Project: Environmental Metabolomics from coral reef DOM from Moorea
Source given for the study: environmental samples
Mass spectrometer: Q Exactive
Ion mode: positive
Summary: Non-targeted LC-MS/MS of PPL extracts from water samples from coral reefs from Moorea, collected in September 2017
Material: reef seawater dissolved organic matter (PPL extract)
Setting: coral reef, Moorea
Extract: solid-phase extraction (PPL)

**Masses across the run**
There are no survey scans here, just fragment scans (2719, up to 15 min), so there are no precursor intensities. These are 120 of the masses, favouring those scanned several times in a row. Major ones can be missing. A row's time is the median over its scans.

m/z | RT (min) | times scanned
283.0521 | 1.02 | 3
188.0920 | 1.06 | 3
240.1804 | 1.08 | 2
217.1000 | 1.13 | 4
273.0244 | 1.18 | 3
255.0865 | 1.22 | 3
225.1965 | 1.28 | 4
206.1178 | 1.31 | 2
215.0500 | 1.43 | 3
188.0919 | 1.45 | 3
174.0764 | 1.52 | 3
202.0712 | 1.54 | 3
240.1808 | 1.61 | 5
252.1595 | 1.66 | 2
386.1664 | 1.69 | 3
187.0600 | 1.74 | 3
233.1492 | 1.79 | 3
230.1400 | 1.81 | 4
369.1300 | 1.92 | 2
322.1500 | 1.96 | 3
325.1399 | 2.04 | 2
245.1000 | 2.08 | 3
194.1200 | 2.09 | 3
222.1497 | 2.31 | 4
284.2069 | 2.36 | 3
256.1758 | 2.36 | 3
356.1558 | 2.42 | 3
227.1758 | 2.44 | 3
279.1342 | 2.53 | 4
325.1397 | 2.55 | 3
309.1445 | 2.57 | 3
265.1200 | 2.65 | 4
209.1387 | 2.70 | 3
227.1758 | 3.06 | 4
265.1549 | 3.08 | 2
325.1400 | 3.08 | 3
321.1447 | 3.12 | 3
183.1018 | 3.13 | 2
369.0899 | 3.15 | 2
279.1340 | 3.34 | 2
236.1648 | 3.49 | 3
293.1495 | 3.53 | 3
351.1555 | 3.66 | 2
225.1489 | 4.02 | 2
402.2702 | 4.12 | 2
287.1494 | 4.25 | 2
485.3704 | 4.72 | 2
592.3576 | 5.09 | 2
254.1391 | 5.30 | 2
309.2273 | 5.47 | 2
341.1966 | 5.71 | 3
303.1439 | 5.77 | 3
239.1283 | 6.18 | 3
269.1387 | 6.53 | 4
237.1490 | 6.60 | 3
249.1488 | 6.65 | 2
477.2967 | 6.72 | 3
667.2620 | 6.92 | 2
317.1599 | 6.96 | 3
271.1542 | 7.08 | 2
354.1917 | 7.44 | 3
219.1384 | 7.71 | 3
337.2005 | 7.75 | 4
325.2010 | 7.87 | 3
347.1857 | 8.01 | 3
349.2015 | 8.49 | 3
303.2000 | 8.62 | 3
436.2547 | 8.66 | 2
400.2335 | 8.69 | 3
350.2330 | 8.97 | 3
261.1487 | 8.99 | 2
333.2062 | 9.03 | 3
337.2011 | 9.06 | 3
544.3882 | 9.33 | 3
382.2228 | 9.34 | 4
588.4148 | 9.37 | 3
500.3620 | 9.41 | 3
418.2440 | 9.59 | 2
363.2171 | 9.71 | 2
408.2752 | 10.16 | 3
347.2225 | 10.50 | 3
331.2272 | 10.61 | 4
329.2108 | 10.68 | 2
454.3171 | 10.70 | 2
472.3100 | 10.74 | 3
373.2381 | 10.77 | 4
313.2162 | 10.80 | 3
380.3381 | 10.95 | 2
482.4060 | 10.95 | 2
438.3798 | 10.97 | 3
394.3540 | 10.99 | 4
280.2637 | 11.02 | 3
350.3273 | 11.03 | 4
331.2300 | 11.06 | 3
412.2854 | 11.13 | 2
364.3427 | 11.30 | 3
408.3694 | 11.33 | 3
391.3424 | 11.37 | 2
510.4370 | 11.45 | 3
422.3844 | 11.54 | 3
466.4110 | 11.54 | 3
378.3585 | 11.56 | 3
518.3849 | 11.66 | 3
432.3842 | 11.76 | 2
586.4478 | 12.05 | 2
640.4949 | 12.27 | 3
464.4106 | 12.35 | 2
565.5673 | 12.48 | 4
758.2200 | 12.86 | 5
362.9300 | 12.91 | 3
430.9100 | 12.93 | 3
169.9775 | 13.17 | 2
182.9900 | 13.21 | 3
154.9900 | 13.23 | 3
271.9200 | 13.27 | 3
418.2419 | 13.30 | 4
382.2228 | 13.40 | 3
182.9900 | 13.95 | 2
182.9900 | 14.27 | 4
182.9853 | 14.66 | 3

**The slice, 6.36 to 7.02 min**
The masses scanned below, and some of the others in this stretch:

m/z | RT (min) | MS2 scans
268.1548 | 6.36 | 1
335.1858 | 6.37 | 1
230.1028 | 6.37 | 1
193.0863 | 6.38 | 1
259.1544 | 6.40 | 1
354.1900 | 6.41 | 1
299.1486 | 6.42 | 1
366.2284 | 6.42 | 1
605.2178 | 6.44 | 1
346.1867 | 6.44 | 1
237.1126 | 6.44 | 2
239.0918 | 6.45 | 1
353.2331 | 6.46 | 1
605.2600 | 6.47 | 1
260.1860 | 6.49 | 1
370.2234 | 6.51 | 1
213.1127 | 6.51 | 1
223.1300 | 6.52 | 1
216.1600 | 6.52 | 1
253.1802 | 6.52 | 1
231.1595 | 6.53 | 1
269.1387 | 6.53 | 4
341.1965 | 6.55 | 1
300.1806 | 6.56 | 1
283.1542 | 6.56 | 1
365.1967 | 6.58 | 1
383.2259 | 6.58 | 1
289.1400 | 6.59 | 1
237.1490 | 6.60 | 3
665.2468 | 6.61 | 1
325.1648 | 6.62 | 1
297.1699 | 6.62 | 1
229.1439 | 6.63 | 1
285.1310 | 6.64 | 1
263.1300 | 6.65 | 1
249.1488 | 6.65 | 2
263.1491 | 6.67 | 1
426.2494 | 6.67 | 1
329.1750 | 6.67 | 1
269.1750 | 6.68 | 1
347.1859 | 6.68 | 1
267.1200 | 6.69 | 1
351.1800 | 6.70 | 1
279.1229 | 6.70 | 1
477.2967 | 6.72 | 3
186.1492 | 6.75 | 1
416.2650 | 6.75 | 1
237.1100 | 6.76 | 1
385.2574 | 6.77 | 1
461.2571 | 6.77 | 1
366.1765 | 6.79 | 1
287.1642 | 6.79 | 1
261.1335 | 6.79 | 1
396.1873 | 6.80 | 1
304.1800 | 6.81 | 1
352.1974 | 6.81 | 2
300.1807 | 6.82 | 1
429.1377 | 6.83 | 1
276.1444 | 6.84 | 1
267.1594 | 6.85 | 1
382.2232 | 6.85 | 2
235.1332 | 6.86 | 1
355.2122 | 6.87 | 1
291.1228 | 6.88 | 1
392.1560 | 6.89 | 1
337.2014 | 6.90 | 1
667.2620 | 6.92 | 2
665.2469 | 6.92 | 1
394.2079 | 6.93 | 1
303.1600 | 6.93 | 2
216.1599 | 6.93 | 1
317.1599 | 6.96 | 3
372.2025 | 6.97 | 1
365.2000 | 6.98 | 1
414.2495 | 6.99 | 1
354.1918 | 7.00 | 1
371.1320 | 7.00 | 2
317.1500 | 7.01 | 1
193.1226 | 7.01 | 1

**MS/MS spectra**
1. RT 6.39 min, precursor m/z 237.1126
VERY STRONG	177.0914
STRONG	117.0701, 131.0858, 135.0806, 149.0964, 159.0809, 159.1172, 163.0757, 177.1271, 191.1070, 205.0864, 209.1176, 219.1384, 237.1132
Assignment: Composition C13H17O4+; not identified further. Confidence 1.00.
Peak assignments:
- 237.1132 C13H17O4+ (precursor)
- 209.1176 C12H17O3+ (CO lost)
- 205.0864 C12H13O3+ (CH4O lost)
- 191.1070 C12H15O2+ (CH2O2 lost)
- 177.0914 C11H13O2+ (C2H4O2 lost)
- 163.0757 C10H11O2+ (C3H6O2 lost)
- 159.1172 C12H15+ (CH2O4 lost)
- 159.0809 C11H11O+ (C2H6O3 lost)
- 149.0964 C10H13O+ (C3H4O3 lost)
- 135.0806 C9H11O+
- 131.0858 C10H11+
- 117.0701 C9H9+

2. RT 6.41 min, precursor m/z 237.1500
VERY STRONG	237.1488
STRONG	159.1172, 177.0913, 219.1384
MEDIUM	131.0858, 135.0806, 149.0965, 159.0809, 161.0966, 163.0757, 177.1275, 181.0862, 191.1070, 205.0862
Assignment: Ion C14H21O3+, likely [M+H]+ of C14H20O3; structure open. Confidence 0.87.
Peak assignments:
- 237.1488 C14H21O3+ (precursor)
- 219.1384 C14H19O2+ (H2O lost)
- 191.1070 C12H15O2+ (C2H6O lost)
- 181.0862 C10H13O3+ (C4H8 lost)
- 177.1275 C12H17O+ (C2H4O2 lost)
- 177.0913 C11H13O2+ (C3H8O lost)
- 163.0757 C10H11O2+ (C4H10O lost)
- 161.0966 C11H13O+ (C3H8O2 lost)
- 159.1172 C12H15+ (C2H6O3 lost)
- 159.0809 C11H11O+
- 149.0965 C10H13O+ (C4H8O2 lost)
- 135.0806 C9H11O+
- 131.0858 C10H11+

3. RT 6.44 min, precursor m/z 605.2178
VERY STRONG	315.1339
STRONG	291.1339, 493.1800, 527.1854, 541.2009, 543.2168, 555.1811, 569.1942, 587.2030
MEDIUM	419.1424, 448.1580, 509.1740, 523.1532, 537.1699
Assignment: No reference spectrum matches. Ranked ion formulas (unconfirmed): C23H38N2NaO15+ 0.18. Precursor loses CH2O2 + H2O to 541.2009.

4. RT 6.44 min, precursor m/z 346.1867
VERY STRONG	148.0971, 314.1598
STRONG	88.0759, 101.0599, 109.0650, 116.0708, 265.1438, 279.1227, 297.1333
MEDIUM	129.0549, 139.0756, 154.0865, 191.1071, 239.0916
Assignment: Composition C16H28NO7+; not identified further. Confidence 1.00.
Peak assignments:
- 314.1598 C15H24NO6+ (CH4O lost)
- 297.1333 C15H21O6+
- 279.1227 C15H19O5+
- 265.1438 C15H21O4+
- 154.0865 C8H12NO2+
- 139.0756 C8H11O2+
- 129.0549 C6H9O3+
- 109.0650 C7H9O+
- 101.0599 C5H9O2+

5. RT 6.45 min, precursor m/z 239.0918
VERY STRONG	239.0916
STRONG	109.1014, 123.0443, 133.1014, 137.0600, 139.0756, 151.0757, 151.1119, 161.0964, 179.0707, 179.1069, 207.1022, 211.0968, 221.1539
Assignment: Composition C12H15O5+; not identified further. Confidence 1.00.
Peak assignments:
- 239.0916 C12H15O5+ (precursor)
- 211.0968 C11H15O4+ (CO lost)
- 179.0707 C10H11O3+ (C2H4O2 lost)
- 161.0964 C11H13O+ (CH2O4 lost)
- 151.1119 C10H15O+ (C2O4 lost)
- 151.0757 C9H11O2+ (C3H4O3 lost)
- 139.0756 C8H11O2+
- 137.0600 C8H9O2+
- 133.1014 C10H13+
- 123.0443 C7H7O2+
- 109.1014 C8H13+

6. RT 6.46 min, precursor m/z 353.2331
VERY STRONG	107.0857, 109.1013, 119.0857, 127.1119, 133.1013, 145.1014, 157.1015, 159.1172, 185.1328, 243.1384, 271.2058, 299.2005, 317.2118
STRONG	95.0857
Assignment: Composition C20H33O5+; not identified further. Confidence 1.00.
Peak assignments:
- 317.2118 C20H29O3+ (2 H2O lost)
- 299.2005 C20H27O2+ (3 H2O lost)
- 271.2058 C19H27O+
- 185.1328 C14H17+
- 159.1172 C12H15+
- 157.1015 C12H13+
- 145.1014 C11H13+
- 133.1013 C10H13+
- 127.1119 C8H15O+
- 119.0857 C9H11+
- 109.1013 C8H13+
- 107.0857 C8H11+
- 95.0857 C7H11+

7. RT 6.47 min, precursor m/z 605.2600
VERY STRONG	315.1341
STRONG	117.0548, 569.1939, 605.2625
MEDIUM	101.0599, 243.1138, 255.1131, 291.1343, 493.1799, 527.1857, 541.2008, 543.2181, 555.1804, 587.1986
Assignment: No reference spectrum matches. No confident formula. Low-mass fragments fit 117.0548 C5H9O3+, 101.0599 C5H9O2+.

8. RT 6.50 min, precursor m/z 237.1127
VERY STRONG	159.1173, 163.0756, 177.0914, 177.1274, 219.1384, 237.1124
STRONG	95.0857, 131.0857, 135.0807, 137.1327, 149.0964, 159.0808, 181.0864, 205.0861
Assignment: Composition C13H17O4+; not identified further. Confidence 0.99.
Peak assignments:
- 237.1124 C13H17O4+ (precursor)
- 205.0861 C12H13O3+ (CH4O lost)
- 181.0864 C10H13O3+ (C3H4O lost)
- 177.0914 C11H13O2+ (C2H4O2 lost)
- 163.0756 C10H11O2+ (C3H6O2 lost)
- 159.1173 C12H15+ (CH2O4 lost)
- 159.0808 C11H11O+ (C2H6O3 lost)
- 149.0964 C10H13O+ (C3H4O3 lost)
- 137.1327 C10H17+ (C3O4 lost)
- 135.0807 C9H11O+
- 131.0857 C10H11+
- 95.0857 C7H11+

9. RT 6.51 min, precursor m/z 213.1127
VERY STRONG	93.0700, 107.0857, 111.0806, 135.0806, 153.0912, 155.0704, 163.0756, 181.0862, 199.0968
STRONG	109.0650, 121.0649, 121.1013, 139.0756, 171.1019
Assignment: Composition C11H17O4+; not identified further. Confidence 1.00.
Peak assignments:
- 199.0968 C10H15O4+ (CH2 lost)
- 181.0862 C10H13O3+ (CH4O lost)
- 171.1019 C9H15O3+ (C2H2O lost)
- 163.0756 C10H11O2+
- 155.0704 C8H11O3+ (C3H6O lost)
- 153.0912 C9H13O2+ (C2H4O2 lost)
- 139.0756 C8H11O2+ (C3H6O2 lost)
- 135.0806 C9H11O+ (C2H6O3 lost)
- 121.1013 C9H13+ (C2H4O4 lost)
- 121.0649 C8H9O+ (C3H8O3 lost)
- 111.0806 C7H11O+
- 109.0650 C7H9O+
- 107.0857 C8H11+
- 93.0700 C7H9+

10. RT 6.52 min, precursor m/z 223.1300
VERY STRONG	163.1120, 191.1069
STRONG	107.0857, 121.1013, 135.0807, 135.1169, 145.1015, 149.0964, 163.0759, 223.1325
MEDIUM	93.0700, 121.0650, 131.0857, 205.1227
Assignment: Best ion formula, uncertain: C11H20NaO3+. This spectrum alone may not be enough to confirm it. Confidence 0.79.
Peak assignments:
- 223.1325 C11H20NaO3+ (precursor)
- 163.1120 C11H15O+
- 149.0964 C10H13O+
- 145.1015 C11H13+
- 135.1169 C10H15+
- 135.0807 C9H11O+
- 131.0857 C10H11+
- 121.1013 C9H13+
- 121.0650 C8H9O+
- 107.0857 C8H11+
- 93.0700 C7H9+

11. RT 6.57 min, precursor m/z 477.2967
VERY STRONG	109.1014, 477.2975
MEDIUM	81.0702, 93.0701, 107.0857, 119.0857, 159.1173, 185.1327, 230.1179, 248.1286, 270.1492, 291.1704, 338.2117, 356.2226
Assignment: Ion C26H41N2O6+, likely [M+H]+ of C26H40N2O6; structure open. Confidence 0.81.
Peak assignments:
- 477.2975 C26H41N2O6+ (precursor)
- 356.2226 C22H30NO3+
- 291.1704 C16H23N2O3+
- 270.1492 C17H20NO2+
- 248.1286 C14H18NO3+
- 230.1179 C14H16NO2+
- 185.1327 C14H17+
- 159.1173 C12H15+
- 119.0857 C9H11+
- 109.1014 C8H13+
- 107.0857 C8H11+
- 93.0701 C7H9+
- 81.0702 C6H9+

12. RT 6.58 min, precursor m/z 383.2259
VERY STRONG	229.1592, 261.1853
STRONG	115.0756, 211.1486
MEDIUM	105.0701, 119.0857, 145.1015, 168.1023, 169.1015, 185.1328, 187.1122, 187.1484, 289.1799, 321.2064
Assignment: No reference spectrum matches. Ranked ion formulas (unconfirmed): C21H35O4S+ 0.20. Low-mass fragments fit 169.1015 C13H13+, 168.1023 C9H14NO2+, 145.1015 C11H13+, 119.0857 C9H11+, 115.0756 C6H11O2+, 105.0701 C8H9+.

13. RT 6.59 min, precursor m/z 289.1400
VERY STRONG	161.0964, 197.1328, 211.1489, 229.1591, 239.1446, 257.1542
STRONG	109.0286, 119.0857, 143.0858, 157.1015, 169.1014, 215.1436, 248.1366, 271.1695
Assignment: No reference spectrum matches. No confident formula. Low-mass fragments fit 119.0857 C9H11+, 109.0286 C6H5O2+.

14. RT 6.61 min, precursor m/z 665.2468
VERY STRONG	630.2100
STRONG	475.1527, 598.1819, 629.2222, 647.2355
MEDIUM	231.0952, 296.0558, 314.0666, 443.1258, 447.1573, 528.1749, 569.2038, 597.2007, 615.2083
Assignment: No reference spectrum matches. No confident formula. Precursor loses H2O to 647.2355, H2O + NH3 to 630.2100.

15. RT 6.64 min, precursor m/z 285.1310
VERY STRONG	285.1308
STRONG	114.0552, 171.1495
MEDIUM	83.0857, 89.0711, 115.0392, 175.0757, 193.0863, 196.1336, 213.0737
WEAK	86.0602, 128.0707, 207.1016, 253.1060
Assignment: Best ion formula, uncertain: C12H22NaO6+. Another ion of the same compound would help confirm this.

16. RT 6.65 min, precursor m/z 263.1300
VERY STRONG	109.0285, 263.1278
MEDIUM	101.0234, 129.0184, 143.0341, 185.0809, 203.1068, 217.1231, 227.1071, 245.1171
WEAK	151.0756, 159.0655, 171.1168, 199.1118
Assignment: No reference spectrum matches. No confident formula. Low-mass fragments fit 101.0234 C4H5O3+.

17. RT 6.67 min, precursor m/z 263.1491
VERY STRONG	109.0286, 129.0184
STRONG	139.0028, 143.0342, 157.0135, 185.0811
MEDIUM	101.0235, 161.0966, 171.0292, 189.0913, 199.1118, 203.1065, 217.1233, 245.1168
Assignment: Ion C12H23O6+, likely [M+H]+ of C12H22O6; structure open. This scan alone may not settle the call. Confidence 0.74.
Peak assignments:
- 185.0811 C9H13O4+
- 161.0966 C11H13O+
- 143.0342 C6H7O4+
- 129.0184 C5H5O4+
- 109.0286 C6H5O2+
- 101.0235 C4H5O3+

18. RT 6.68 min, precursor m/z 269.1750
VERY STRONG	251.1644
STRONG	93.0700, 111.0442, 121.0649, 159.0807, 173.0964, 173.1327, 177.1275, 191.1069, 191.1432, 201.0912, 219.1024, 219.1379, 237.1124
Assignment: Ion C15H25O4+, likely [M+H]+ of C15H24O4; structure open. Confidence 0.83.
Peak assignments:
- 251.1644 C15H23O3+ (H2O lost)
- 219.1379 C14H19O2+
- 191.1432 C13H19O+ (C2H6O3 lost)
- 191.1069 C12H15O2+
- 177.1275 C12H17O+ (C3H8O3 lost)
- 173.1327 C13H17+
- 173.0964 C12H13O+
- 121.0649 C8H9O+
- 111.0442 C6H7O2+
- 93.0700 C7H9+

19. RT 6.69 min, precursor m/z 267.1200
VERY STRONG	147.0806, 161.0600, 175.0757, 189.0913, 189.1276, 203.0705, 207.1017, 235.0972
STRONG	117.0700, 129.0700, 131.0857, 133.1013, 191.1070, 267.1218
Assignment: Best ion formula, uncertain: C12H20NaO5+. This scan alone may not settle the call. Confidence 0.71.
Peak assignments:
- 267.1218 C12H20NaO5+ (precursor)
- 207.1017 C12H15O3+
- 191.1070 C12H15O2+
- 189.0913 C12H13O2+
- 175.0757 C11H11O2+
- 161.0600 C10H9O2+
- 147.0806 C10H11O+
- 133.1013 C10H13+
- 131.0857 C10H11+
- 129.0700 C10H9+
- 117.0700 C9H9+

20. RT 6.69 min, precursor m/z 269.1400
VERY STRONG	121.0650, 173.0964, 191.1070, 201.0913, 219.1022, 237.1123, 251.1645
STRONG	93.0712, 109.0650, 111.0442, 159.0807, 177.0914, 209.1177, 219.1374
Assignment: Ion C14H21O5+, likely [M+H]+ of C14H20O5; structure open. Confidence 0.85.
Peak assignments:
- 237.1123 C13H17O4+ (CH4O lost)
- 219.1022 C13H15O3+
- 209.1177 C12H17O3+ (C2H4O2 lost)
- 201.0913 C13H13O2+
- 191.1070 C12H15O2+ (C2H6O3 lost)
- 177.0914 C11H13O2+ (C3H8O3 lost)
- 173.0964 C12H13O+
- 159.0807 C11H11O+
- 121.0650 C8H9O+
- 111.0442 C6H7O2+
- 109.0650 C7H9O+

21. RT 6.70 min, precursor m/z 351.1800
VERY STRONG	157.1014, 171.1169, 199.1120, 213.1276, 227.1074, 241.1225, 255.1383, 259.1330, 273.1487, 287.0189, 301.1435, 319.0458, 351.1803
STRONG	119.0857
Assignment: Probably not a sample metabolite as such: calcium adduct ion, CaC13H31N2O6+. Confidence 0.51.

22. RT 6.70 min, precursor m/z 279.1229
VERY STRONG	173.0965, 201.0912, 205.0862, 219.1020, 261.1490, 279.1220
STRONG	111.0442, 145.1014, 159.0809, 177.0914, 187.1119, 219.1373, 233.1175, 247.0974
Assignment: Best ion formula, uncertain: C15H19O5+. Possibly formed in the source. Confidence 0.66.
Peak assignments:
- 279.1220 C15H19O5+ (precursor)
- 247.0974 C14H15O4+ (CH4O lost)
- 233.1175 C14H17O3+ (CH2O2 lost)
- 219.1020 C13H15O3+ (C2H4O2 lost)
- 205.0862 C12H13O3+ (C3H6O2 lost)
- 201.0912 C13H13O2+ (C2H6O3 lost)
- 187.1119 C13H15O+ (C2H4O4 lost)
- 177.0914 C11H13O2+
- 173.0965 C12H13O+
- 159.0809 C11H11O+
- 145.1014 C11H13+
- 111.0442 C6H7O2+

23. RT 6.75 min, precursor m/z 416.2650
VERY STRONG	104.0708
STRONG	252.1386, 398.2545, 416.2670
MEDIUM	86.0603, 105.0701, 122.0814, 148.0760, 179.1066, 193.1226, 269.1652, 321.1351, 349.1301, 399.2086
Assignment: Best ion formula, uncertain: C21H38NO7+. This spectrum alone may not be enough to confirm it. Confidence 0.61.
Peak assignments:
- 416.2670 C21H38NO7+ (precursor)
- 398.2545 C21H36NO6+ (H2O lost)
- 193.1226 C12H17O2+
- 179.1066 C11H15O2+
- 105.0701 C8H9+

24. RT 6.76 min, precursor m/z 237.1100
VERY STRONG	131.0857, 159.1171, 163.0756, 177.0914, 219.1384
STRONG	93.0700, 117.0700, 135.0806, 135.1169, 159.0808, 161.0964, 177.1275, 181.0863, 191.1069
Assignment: Best ion formula, uncertain: C11H18NaO4+. This spectrum alone may not be enough to confirm it. Confidence 0.68.
Peak assignments:
- 181.0863 C10H13O3+
- 177.0914 C11H13O2+
- 163.0756 C10H11O2+
- 161.0964 C11H13O+
- 159.0808 C11H11O+
- 135.1169 C10H15+
- 135.0806 C9H11O+
- 131.0857 C10H11+
- 117.0700 C9H9+
- 93.0700 C7H9+

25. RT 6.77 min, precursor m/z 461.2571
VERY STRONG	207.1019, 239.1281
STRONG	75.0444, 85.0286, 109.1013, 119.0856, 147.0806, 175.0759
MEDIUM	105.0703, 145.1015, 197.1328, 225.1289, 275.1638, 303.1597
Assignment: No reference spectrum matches. No confident formula. Low-mass fragments fit 145.1015 C11H13+, 119.0856 C9H11+, 109.1013 C8H13+, 105.0703 C8H9+, 85.0286 C4H5O2+, 75.0444 C3H7O2+.

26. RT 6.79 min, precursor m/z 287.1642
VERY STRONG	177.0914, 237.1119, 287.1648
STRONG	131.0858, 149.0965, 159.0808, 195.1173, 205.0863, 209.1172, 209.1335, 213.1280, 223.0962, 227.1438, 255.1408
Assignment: Composition C18H23O3+; not identified further. Confidence 0.97.
Peak assignments:
- 287.1648 C18H23O3+ (precursor)
- 227.1438 C16H19O+ (C2H4O2 lost)
- 213.1280 C15H17O+ (C3H6O2 lost)
- 209.1335 C16H17+ (C2H6O3 lost)
- 209.1172 C12H17O3+ (C6H6 lost)
- 205.0863 C12H13O3+ (C6H10 lost)
- 195.1173 C15H15+ (C3H8O3 lost)
- 177.0914 C11H13O2+
- 159.0808 C11H11O+
- 149.0965 C10H13O+
- 131.0858 C10H11+

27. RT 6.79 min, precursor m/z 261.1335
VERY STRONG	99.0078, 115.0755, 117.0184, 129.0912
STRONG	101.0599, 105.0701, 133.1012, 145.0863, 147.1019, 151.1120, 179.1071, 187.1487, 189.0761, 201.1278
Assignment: Ion C12H21O6+, likely [M+H]+ of C12H20O6; structure open. Confidence 0.87.
Peak assignments:
- 189.0761 C8H13O5+ (C4H8O lost)
- 179.1071 C11H15O2+
- 151.1120 C10H15O+
- 147.1019 C7H15O3+
- 145.0863 C7H13O3+
- 133.1012 C10H13+
- 129.0912 C7H13O2+
- 117.0184 C4H5O4+
- 115.0755 C6H11O2+
- 105.0701 C8H9+
- 101.0599 C5H9O2+
- 99.0078 C4H3O3+

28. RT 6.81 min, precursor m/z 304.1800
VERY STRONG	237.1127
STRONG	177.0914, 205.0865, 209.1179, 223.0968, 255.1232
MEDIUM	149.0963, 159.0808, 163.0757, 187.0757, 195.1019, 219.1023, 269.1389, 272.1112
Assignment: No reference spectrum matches. No confident formula.

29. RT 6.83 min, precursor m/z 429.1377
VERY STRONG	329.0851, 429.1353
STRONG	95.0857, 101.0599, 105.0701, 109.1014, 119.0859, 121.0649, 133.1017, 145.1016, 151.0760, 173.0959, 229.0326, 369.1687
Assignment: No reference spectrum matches. Ranked ion formulas (unconfirmed): C17H26NaO11+ 0.56; C23H25O6S+ 0.31. Top candidate: [M+Na]+ of C17H26O11. Assuming C17H26NaO11+: fragments: 329.0851 C12H18NaO9+, 229.0326 C7H10NaO7+, 173.0959 C12H13O+, 151.0760 C9H11O2+, 145.1016 C11H13+, 133.1017 C10H13+, 121.0649 C8H9O+, 119.0859 C9H11+, 109.1014 C8H13+, 105.0701 C8H9+, 101.0599 C5H9O2+, 95.0857 C7H11+.

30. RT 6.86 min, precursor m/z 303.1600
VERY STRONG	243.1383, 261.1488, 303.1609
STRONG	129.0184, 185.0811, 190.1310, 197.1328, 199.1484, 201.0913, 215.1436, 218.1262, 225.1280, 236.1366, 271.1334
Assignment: Composition C18H23O4+; not identified further. This scan alone may not settle the call. Confidence 0.91.
Peak assignments:
- 303.1609 C18H23O4+ (precursor)
- 271.1334 C17H19O3+ (CH4O lost)
- 261.1488 C16H21O3+ (C2H2O lost)
- 243.1383 C16H19O2+ (C2H4O2 lost)
- 225.1280 C16H17O+ (C2H6O3 lost)
- 215.1436 C15H19O+ (C3H4O3 lost)
- 201.0913 C13H13O2+
- 199.1484 C15H19+
- 197.1328 C15H17+
- 185.0811 C9H13O4+
- 129.0184 C5H5O4+

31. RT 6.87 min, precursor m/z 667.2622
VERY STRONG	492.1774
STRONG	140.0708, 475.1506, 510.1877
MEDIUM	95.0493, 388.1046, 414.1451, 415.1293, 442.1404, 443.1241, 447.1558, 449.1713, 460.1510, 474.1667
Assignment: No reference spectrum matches. Ranked ion formulas (unconfirmed): C33H39N4O11+ 0.32. Low-mass fragments fit 140.0708 C7H10NO2+.

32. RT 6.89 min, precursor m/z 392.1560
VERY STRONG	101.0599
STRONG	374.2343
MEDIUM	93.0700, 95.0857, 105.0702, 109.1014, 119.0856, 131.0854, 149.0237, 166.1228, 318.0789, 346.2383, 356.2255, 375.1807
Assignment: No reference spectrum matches. Ranked ion formulas (unconfirmed): C16H26NO10+ 0.46. Low-mass fragments fit 166.1228 C10H16NO+, 109.1014 C8H13+, 101.0599 C5H9O2+, 95.0857 C7H11+, 93.0700 C7H9+.

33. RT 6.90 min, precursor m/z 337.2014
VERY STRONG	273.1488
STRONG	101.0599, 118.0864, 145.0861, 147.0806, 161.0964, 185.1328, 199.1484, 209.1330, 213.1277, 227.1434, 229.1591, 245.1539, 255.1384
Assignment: Ion C19H29O5+, likely [M+H]+ of C19H28O5; structure open. Confidence 0.72.
Peak assignments:
- 273.1488 C17H21O3+
- 255.1384 C17H19O2+
- 245.1539 C16H21O2+ (C3H8O3 lost)
- 229.1591 C16H21O+
- 227.1434 C16H19O+
- 209.1330 C16H17+
- 199.1484 C15H19+
- 185.1328 C14H17+
- 161.0964 C11H13O+
- 147.0806 C10H11O+
- 145.0861 C7H13O3+
- 101.0599 C5H9O2+

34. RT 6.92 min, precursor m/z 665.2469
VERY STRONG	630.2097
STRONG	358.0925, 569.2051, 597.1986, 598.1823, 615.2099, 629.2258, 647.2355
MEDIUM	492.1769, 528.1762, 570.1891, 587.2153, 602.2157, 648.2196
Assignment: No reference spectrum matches. Ranked ion formulas (unconfirmed): C33H37N4O11+ 0.41; C34H41N4O6S2+ 0.11. Precursor loses NH3 to 648.2196, H2O to 647.2355, H2O + NH3 to 630.2097, 2 H2O to 629.2258.

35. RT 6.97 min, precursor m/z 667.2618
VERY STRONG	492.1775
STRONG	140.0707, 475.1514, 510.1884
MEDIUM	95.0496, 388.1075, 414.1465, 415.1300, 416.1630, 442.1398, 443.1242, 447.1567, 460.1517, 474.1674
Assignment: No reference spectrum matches. Ranked ion formulas (unconfirmed): C33H39N4O11+ 0.20. Low-mass fragments fit 140.0707 C7H10NO2+, 95.0496 C6H7O+.

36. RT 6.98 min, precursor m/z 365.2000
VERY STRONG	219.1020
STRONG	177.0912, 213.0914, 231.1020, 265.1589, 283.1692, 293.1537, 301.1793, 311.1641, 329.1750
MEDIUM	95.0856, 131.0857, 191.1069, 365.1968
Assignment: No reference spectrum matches. No confident formula. Low-mass fragments fit 131.0857 C10H11+, 95.0856 C7H11+.

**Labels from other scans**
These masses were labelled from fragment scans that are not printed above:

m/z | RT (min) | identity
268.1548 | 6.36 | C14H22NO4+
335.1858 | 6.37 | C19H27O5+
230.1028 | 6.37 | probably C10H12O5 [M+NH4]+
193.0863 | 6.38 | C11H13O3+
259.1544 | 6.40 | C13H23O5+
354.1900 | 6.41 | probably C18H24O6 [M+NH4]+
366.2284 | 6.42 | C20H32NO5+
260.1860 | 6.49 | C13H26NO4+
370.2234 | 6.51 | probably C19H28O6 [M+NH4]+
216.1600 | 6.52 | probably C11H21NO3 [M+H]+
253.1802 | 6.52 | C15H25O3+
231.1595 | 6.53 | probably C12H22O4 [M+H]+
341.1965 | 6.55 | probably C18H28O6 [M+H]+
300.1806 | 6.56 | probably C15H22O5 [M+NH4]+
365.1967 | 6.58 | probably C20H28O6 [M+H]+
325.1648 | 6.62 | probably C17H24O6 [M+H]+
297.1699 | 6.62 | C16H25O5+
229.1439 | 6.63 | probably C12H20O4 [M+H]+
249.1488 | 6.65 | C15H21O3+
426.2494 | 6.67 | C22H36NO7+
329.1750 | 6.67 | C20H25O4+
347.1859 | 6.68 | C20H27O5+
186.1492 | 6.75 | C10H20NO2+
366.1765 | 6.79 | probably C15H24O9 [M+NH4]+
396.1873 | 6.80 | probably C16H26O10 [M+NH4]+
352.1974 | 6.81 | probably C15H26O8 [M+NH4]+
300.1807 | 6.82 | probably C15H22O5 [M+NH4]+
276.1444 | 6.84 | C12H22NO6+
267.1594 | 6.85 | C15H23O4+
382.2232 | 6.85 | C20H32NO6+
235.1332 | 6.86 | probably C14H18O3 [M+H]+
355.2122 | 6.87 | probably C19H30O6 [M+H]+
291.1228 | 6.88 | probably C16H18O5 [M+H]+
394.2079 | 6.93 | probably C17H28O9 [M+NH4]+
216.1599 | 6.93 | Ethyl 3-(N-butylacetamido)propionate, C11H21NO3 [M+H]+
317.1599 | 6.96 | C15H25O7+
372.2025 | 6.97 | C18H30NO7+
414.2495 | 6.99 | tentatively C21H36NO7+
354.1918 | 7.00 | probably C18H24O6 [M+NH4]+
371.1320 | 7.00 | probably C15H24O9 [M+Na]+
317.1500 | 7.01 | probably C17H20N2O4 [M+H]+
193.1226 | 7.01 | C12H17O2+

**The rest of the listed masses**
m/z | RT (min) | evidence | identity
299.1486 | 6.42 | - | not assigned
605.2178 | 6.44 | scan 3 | not assigned
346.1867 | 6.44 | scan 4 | C16H28NO7+
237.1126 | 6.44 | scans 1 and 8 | C13H17O4+
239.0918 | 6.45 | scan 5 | C12H15O5+
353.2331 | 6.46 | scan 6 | C20H33O5+
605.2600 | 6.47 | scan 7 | not assigned
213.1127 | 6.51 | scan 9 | C11H17O4+
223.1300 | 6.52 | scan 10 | tentatively C11H20NaO3+
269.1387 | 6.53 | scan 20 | probably C14H20O5 [M+H]+
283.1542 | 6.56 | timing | probably [M+H]+ of the molecule that gives 300.1806 (C15H22O5)
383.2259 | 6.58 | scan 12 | not assigned
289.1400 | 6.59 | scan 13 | not assigned
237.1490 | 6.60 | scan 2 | probably C14H20O3 [M+H]+
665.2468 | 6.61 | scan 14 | not assigned
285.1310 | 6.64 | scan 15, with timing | probably [M+Na]+ of the molecule that gives 263.1491 (C12H22O6)
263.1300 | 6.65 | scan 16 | not assigned
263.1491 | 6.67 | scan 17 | probably C12H22O6 [M+H]+
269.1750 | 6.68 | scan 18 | probably C15H24O4 [M+H]+
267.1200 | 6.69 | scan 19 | tentatively C12H20NaO5+
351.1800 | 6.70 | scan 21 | probably a calcium adduct ion
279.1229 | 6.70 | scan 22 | tentatively C15H19O5+
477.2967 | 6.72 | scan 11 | probably C26H40N2O6 [M+H]+
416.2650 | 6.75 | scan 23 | tentatively C21H38NO7+
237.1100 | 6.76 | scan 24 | tentatively C11H18NaO4+
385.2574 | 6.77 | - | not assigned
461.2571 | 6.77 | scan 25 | not assigned
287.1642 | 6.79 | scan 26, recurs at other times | C18H23O3+ (perhaps background, or a peak's tail)
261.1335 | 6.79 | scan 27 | probably C12H20O6 [M+H]+
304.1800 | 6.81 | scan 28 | not assigned
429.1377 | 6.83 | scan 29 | not assigned
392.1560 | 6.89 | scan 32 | not assigned
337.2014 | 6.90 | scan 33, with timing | probably [M+H-H2O]+ of the molecule that gives 355.2122 (C19H30O6)
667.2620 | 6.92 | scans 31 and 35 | not assigned
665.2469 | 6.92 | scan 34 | not assigned
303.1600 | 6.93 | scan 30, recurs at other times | probably C18H23O4+ (perhaps background, or a peak's tail)
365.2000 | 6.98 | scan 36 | not assigned

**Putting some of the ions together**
- At 6.56 min, 2 masses probably come from one molecule, C15H22O5: 300.1806 [M+NH4]+ and 283.1542 [M+H]+.
- At 6.67 min, 2 masses probably come from one molecule, C12H22O6: 263.1491 [M+H]+ and 285.1310 [M+Na]+.
- At 6.87 min, 2 masses probably come from one molecule, C19H30O6: 355.2122 [M+H]+ and 337.2014 [M+H-H2O]+.